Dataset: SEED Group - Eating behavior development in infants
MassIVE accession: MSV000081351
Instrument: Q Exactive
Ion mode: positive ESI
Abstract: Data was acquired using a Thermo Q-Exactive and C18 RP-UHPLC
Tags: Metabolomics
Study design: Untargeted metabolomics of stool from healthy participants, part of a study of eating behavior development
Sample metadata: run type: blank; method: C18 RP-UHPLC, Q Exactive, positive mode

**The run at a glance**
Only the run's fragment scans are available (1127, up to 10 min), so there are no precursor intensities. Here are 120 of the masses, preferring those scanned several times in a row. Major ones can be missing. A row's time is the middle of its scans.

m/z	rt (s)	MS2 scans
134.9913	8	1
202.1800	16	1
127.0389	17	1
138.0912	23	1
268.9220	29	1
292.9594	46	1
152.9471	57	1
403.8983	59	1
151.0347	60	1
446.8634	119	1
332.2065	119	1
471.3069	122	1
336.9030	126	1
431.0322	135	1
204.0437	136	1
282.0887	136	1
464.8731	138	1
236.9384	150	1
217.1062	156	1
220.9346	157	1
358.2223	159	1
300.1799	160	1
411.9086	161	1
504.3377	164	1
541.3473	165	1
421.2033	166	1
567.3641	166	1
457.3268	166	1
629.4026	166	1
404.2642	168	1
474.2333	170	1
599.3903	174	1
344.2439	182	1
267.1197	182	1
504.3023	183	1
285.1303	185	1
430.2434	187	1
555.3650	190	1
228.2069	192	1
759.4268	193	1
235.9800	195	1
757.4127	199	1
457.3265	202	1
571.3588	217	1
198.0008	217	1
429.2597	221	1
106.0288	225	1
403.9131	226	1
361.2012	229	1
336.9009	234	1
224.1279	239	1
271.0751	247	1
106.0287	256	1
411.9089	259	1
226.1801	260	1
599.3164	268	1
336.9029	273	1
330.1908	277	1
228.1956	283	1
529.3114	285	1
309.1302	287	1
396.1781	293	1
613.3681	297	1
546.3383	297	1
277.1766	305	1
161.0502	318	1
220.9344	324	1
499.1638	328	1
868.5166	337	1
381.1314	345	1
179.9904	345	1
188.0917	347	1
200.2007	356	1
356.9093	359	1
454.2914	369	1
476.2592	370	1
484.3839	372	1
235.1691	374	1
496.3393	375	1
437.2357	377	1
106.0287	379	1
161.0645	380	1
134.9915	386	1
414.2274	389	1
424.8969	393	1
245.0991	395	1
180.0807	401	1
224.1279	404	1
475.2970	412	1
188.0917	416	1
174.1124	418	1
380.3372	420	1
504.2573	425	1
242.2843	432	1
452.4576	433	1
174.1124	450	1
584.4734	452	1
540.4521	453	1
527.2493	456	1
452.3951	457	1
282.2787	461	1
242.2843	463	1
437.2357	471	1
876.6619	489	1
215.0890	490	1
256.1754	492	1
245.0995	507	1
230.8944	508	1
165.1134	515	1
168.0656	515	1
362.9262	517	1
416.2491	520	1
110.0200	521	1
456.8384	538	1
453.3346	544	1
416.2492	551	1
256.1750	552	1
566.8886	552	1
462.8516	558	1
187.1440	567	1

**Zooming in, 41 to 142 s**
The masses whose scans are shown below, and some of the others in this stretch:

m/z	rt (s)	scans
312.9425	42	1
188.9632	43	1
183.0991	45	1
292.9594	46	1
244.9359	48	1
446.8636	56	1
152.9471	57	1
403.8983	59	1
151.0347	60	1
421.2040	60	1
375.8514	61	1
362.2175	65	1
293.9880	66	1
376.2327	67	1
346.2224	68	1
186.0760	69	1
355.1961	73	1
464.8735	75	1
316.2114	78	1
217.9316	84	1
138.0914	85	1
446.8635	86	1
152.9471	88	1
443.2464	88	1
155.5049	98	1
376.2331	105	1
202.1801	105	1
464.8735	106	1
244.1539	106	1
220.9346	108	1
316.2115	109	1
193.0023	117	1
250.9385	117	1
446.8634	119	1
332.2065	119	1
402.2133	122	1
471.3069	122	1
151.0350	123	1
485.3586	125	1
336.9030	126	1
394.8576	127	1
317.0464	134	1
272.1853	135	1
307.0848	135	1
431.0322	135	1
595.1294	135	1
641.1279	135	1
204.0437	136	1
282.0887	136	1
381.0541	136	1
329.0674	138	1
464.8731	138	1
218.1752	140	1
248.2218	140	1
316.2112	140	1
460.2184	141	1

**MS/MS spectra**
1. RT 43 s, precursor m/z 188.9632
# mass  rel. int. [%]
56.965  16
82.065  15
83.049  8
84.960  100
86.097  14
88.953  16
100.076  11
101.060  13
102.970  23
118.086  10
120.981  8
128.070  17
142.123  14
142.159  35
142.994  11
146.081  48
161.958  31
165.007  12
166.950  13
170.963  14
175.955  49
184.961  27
Formula: undetermined. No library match.

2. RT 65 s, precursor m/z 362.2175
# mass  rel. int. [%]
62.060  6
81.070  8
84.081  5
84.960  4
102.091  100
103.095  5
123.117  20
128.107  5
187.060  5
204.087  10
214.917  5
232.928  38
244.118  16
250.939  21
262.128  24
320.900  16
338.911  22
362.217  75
Ion C17H32NO7+, likely [M+H]+ of C17H31NO7; structure open. Confidence 0.82.
Assigned peaks: 362.217 = precursor | 262.128 = C11H20NO6+ | 244.118 = C11H18NO5+ | 204.087 = C8H14NO5+ | 187.060 = C8H11O5+ | 128.107 = C7H14NO+ | 123.117 = C9H15+ | 102.091 = C5H12NO+ | 84.081 = C5H10N+ | 81.070 = C6H9+ | 62.060 = C2H8NO+

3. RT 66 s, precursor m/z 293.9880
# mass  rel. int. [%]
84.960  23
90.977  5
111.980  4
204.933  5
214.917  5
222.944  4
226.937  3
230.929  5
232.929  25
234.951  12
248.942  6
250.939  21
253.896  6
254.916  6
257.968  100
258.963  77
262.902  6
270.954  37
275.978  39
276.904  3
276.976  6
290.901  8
Likely inorganic or metal-containing ion. Confidence 0.80.

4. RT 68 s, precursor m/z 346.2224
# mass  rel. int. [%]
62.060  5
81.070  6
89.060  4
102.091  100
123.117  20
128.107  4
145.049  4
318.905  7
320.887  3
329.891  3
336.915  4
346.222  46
Ion C17H32NO6+, likely [M+H]+ of C17H31NO6; structure open. Confidence 0.98.
Assigned peaks: 346.222 = precursor | 145.049 = C6H9O4+ | 128.107 = C7H14NO+ | 123.117 = C9H15+ | 102.091 = C5H12NO+ | 81.070 = C6H9+ | 62.060 = C2H8NO+
Structure candidates for C17H31NO6 [M+H]+, most likely first: CC1(C)CC(OC(=O)CCC(=O)OCCO)CC(C)(C)N1CCO (in silico) 0.16 | CC1(C)CC(OCCOC(=O)CCC(=O)O)CC(C)(C)N1CCO (in silico) 0.05 | not listed 0.79

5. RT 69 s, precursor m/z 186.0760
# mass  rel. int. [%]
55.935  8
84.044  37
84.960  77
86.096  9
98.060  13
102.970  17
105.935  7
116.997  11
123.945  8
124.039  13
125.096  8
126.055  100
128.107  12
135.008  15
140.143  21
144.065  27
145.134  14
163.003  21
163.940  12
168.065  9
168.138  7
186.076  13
The ion is C8H12NO4+.

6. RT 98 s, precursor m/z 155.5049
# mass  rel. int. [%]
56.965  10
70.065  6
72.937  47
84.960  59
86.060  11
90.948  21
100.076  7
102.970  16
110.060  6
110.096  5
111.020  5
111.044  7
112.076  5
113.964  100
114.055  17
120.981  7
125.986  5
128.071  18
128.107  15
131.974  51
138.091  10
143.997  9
Likely inorganic or metal-containing ion. Confidence 0.80.

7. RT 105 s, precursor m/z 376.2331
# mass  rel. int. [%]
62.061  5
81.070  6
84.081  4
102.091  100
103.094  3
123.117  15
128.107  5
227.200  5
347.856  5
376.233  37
Tentative composition C18H34NO7+. Confidence 0.58.
Assigned peaks: 376.233 = precursor | 227.200 = C14H27O2+ | 128.107 = C7H14NO+ | 123.117 = C9H15+ | 102.091 = C5H12NO+ | 81.070 = C6H9+ | 62.061 = C2H8NO+

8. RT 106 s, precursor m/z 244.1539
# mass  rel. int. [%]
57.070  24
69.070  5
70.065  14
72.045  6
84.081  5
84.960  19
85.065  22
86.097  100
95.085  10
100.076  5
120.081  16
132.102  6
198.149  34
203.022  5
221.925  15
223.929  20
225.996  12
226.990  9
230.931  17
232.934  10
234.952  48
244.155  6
The ion is C12H22NO4+. Confidence 1.00. Class: Carboxylic acids and derivatives.
Assigned peaks: 244.155 = precursor | 198.149 = C11H20NO2+ loss of CH2O2 | 132.102 = C6H14NO2+ | 120.081 = C8H10N+ | 100.076 = C5H10NO+ | 95.085 = C7H11+ | 86.097 = C5H12N+ | 85.065 = C5H9O+ | 84.081 = C5H10N+ | 72.045 = C3H6NO+ | 70.065 = C4H8N+ | 69.070 = C5H9+ | 57.070 = C4H9+

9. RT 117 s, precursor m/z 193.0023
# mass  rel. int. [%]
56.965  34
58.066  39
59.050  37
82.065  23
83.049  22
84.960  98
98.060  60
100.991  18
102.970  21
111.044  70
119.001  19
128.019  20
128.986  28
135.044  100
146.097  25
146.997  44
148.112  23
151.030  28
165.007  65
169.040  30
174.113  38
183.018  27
Reads as calcium adduct ion (CaC4H9O6+). Confidence 0.64.

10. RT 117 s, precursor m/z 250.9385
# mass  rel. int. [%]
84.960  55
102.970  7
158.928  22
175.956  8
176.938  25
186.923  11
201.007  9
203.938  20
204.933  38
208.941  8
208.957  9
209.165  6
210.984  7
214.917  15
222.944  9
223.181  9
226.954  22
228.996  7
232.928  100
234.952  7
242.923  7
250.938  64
Likely inorganic or metal-containing ion. Confidence 0.80.

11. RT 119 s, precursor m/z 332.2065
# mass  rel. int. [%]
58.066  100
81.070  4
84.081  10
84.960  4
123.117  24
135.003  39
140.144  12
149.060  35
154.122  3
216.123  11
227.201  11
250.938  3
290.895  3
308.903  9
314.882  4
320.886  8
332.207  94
Tentative composition C16H30NO6+. Another ion of the same compound would help confirm this. Confidence 0.69.
Assigned peaks: 332.207 = precursor | 227.201 = C14H27O2+ | 216.123 = C10H18NO4+ | 149.060 = C9H9O2+ | 140.144 = C9H18N+ | 123.117 = C9H15+ | 84.081 = C5H10N+ | 81.070 = C6H9+ | 58.066 = C3H8N+

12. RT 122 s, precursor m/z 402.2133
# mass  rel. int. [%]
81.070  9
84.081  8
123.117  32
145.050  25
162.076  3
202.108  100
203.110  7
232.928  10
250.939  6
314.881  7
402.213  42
Ion C19H32NO8+, likely [M+H]+ of C19H31NO8; structure open. Confidence 0.97. Class: Carboxylic acids and derivatives.
Assigned peaks: 402.213 = precursor | 202.108 = C9H16NO4+ | 145.050 = C6H9O4+ | 123.117 = C9H15+ | 84.081 = C5H10N+ | 81.070 = C6H9+
Structure candidates for C19H31NO8 [M+H]+, most likely first: CC1(C)CC(OC(=O)CCC(=O)O)CC(C)(C)N1CCOC(=O)CCC(=O)O (in silico) 0.22 | not listed 0.78

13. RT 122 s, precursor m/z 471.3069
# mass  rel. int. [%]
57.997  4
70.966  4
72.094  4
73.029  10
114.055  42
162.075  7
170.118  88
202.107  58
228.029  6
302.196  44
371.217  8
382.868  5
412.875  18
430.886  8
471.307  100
By mass alone: 114.055 C5H8NO2+, 73.029 C3H5O2+. Ranked ion formulas (unconfirmed): C24H43N2O7+, score 0.28. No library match.

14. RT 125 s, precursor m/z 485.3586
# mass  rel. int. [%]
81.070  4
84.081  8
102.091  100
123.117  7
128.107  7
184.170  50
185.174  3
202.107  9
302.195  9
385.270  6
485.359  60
Ion C26H49N2O6+, likely [M+H]+ of C26H48N2O6; structure open. Confidence 0.98. Class: Piperidines.
Assigned peaks: 485.359 = precursor | 385.270 = C20H37N2O5+ | 302.195 = C15H28NO5+ | 202.107 = C9H16NO4+ | 184.170 = C11H22NO+ | 128.107 = C7H14NO+ | 123.117 = C9H15+ | 102.091 = C5H12NO+ | 84.081 = C5H10N+ | 81.070 = C6H9+
Structure candidates for C26H48N2O6 [M+H]+, most likely first: CC1(C)CC(OC(=O)CCC(=O)OC2CC(C)(C)N(CCO)C(C)(C)C2)CC(C)(C)N1CCO 0.49 | CCON1C(C)(C)CC(OC(=O)CCC(=O)OC2CC(C)(C)N(OCC)C(C)(C)C2)CC1(C)C 0.05 | not listed 0.46

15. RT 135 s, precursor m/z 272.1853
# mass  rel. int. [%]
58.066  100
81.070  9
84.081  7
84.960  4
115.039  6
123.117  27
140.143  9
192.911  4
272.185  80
Ion C14H26NO4+, likely [M+H]+ of C14H25NO4; structure open. Confidence 0.97.
Assigned peaks: 272.185 = precursor | 140.143 = C9H18N+ | 123.117 = C9H15+ | 115.039 = C5H7O3+ | 84.081 = C5H10N+ | 81.070 = C6H9+ | 58.066 = C3H8N+
Structure candidates for C14H25NO4 [M+H]+, most likely first: COC(=O)CCC(=O)OC1CC(C)(C)NC(C)(C)C1 0.25 | CC1(C)CC(OC(=O)CCCC(=O)O)CC(C)(C)N1 0.23 | CC(CC(=O)OC1CC(C)(C)NC(C)(C)C1)C(=O)O 0.04 | not listed 0.48

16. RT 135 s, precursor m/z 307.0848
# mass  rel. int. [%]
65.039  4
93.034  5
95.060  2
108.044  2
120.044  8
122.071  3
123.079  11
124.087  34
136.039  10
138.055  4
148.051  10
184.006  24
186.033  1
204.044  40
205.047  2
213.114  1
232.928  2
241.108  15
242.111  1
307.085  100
Likely Cc1cc(C)nc(NS(=O)(=O)c2ccc(NC=O)cc2)n1 (C13H14N4O3S, [M+H]+). Confidence 0.73. Class: Benzene and substituted derivatives.
Assigned peaks: 307.085 = precursor | 241.108 = C13H13N4O+ loss of H2O2S | 204.044 = C6H10N3O3S+ | 184.006 = C7H6NO3S+ (*S(=O)(=O)c1ccc(NC=O)cc1) | 148.051 = C7H6N3O+ | 138.055 = C7H8NO2+ | 136.039 = C7H6NO2+ | 124.087 = C6H10N3+ (*Nc1nc(C)cc(C)n1) | 123.079 = C6H9N3+• | 122.071 = C6H8N3+ (*Nc1nc(C)cc(C)n1) | 120.044 = C7H6NO+ (*c1ccc(NC=O)cc1) | 108.044 = C6H6NO+ | 95.060 = C5H7N2+ | 93.034 = C6H5O+ | 65.039 = C5H5+
Structure candidates for C13H14N4O3S [M+H]+, most likely first: Cc1cc(C)nc(NS(=O)(=O)c2ccc(NC=O)cc2)n1 0.73 | not listed 0.27

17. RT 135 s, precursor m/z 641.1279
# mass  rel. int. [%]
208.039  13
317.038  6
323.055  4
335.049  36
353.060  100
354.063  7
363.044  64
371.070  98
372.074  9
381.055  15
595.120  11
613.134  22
Mass differences fit CO to 613.134. Ranked ion formulas (unconfirmed): C26H29N2O15S+, score 0.08. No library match.

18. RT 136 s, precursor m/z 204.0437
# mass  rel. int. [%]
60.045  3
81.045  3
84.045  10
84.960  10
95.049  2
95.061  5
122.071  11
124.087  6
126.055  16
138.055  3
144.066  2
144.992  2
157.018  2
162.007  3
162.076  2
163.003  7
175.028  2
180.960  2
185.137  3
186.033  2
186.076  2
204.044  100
Tentative composition C14H6NO+. Possibly formed in the source.

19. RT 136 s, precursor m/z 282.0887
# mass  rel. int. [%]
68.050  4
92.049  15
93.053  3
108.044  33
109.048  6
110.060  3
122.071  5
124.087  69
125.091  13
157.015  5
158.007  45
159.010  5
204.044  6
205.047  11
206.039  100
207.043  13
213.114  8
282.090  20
By mass alone: 124.087 C6H10N3+, 108.044 C6H6NO+, 92.049 C6H6N+. Formula: undetermined. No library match.

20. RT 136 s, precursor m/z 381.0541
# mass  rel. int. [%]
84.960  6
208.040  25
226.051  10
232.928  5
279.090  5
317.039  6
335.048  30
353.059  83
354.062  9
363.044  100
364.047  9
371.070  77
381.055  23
Tentative composition C19H13N2O5S+. Confidence 0.52.
Assigned peaks: 381.055 = precursor | 363.044 = C19H11N2O4S+ loss of H2O | 353.059 = C18H13N2O4S+ loss of CO | 335.048 = C18H11N2O3S+ loss of CH2O2 | 226.051 = C13H8NO3+

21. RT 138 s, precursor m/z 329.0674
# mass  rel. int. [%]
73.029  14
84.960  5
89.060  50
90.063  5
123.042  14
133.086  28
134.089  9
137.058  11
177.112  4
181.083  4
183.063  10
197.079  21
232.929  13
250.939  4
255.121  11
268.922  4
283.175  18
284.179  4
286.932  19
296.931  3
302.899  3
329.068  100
Elutes with scan 16, and together they fit one molecule, C13H14N4O3S, as [M+H]+ there and [M+Na]+ here. So this ion is probably C13H14N4NaO3S+.
Assigned peaks: 329.068 = precursor | 197.079 = C8H11N3O3+• | 183.063 = C8H8N4Na+ | 137.058 = C6H10NaO2+ | 123.042 = C5H8NaO2+ | 73.029 = C3H5O2+

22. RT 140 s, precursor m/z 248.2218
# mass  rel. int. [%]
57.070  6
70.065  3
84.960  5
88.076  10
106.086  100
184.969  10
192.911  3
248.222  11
Ranked ion formulas (unconfirmed): C13H30NO3+, score 0.51. Assuming C13H30NO3+: assigned ions: 106.086 C4H12NO2+, 88.076 C4H10NO+, 57.070 C4H9+. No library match.

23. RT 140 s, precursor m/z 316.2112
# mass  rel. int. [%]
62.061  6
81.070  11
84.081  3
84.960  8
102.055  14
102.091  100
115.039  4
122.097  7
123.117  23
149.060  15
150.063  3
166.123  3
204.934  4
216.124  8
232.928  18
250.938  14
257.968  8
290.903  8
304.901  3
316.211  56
Ion C16H30NO5+, likely [M+H]+ of C16H29NO5; structure open. Confidence 0.81.
Assigned peaks: 316.211 = precursor | 216.124 = C10H18NO4+ | 149.060 = C9H9O2+ | 123.117 = C9H15+ | 122.097 = C8H12N+ | 102.091 = C5H12NO+ | 102.055 = C4H8NO2+ | 81.070 = C6H9+ | 62.061 = C2H8NO+
Structure candidates for C16H29NO5 [M+H]+, most likely first: COC(=O)CCC(=O)OCCN1C(C)(C)CC(O)CC1(C)C 0.20 | COC(=O)CCC(=O)OC1CC(C)(C)N(CCO)C(C)(C)C1 (in silico) 0.06 | not listed 0.74

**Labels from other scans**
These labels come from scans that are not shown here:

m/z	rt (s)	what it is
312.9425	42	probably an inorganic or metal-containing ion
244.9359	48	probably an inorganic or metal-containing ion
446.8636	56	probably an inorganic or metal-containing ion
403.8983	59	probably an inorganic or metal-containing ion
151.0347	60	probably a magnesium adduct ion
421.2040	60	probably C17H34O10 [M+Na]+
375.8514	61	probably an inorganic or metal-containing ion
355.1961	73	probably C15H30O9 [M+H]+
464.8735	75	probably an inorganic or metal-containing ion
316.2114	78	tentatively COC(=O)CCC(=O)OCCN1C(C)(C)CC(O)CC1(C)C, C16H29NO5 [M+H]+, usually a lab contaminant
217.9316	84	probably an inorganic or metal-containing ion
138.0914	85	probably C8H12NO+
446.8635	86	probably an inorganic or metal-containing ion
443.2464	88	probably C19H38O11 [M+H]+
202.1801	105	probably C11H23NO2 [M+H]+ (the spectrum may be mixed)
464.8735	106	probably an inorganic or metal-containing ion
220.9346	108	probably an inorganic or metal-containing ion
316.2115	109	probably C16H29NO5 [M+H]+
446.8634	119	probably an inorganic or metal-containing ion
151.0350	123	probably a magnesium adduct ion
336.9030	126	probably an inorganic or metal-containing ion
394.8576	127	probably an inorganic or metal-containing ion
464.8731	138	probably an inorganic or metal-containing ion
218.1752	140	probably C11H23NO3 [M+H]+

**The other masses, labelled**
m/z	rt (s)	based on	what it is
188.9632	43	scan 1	unassigned
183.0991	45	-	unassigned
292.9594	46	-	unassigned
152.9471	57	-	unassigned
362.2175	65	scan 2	probably C17H31NO7 [M+H]+
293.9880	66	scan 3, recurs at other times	probably an inorganic or metal-containing ion (perhaps background, or a peak's tail)
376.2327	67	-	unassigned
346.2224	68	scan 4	probably C17H31NO6 [M+H]+
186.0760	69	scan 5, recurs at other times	probably C8H12NO4+ (perhaps background, or a peak's tail)
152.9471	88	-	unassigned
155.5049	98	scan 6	probably an inorganic or metal-containing ion
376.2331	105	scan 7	tentatively C18H34NO7+
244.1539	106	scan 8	C12H22NO4+
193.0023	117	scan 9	probably a calcium adduct ion
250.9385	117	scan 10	probably an inorganic or metal-containing ion
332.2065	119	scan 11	tentatively C16H30NO6+
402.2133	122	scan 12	probably C19H31NO8 [M+H]+
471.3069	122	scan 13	unassigned
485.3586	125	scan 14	probably C26H48N2O6 [M+H]+
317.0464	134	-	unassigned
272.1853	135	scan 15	probably C14H25NO4 [M+H]+
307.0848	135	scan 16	likely Cc1cc(C)nc(NS(=O)(=O)c2ccc(NC=O)cc2)n1, C13H14N4O3S [M+H]+
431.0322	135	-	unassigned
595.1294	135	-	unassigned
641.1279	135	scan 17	unassigned
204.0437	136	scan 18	tentatively C14H6NO+
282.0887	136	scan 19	unassigned
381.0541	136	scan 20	tentatively C19H13N2O5S+
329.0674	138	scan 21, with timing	probably [M+Na]+ of the molecule that gives 307.0848 (likely Cc1cc(C)nc(NS(=O)(=O)c2ccc(NC=O)cc2)n1)
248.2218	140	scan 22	unassigned
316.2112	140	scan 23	probably C16H29NO5 [M+H]+
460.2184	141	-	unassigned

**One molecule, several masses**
- At 135 s, 2 masses probably come from one molecule, likely Cc1cc(C)nc(NS(=O)(=O)c2ccc(NC=O)cc2)n1 (C13H14N4O3S): 307.0848 [M+H]+ and 329.0674 [M+Na]+.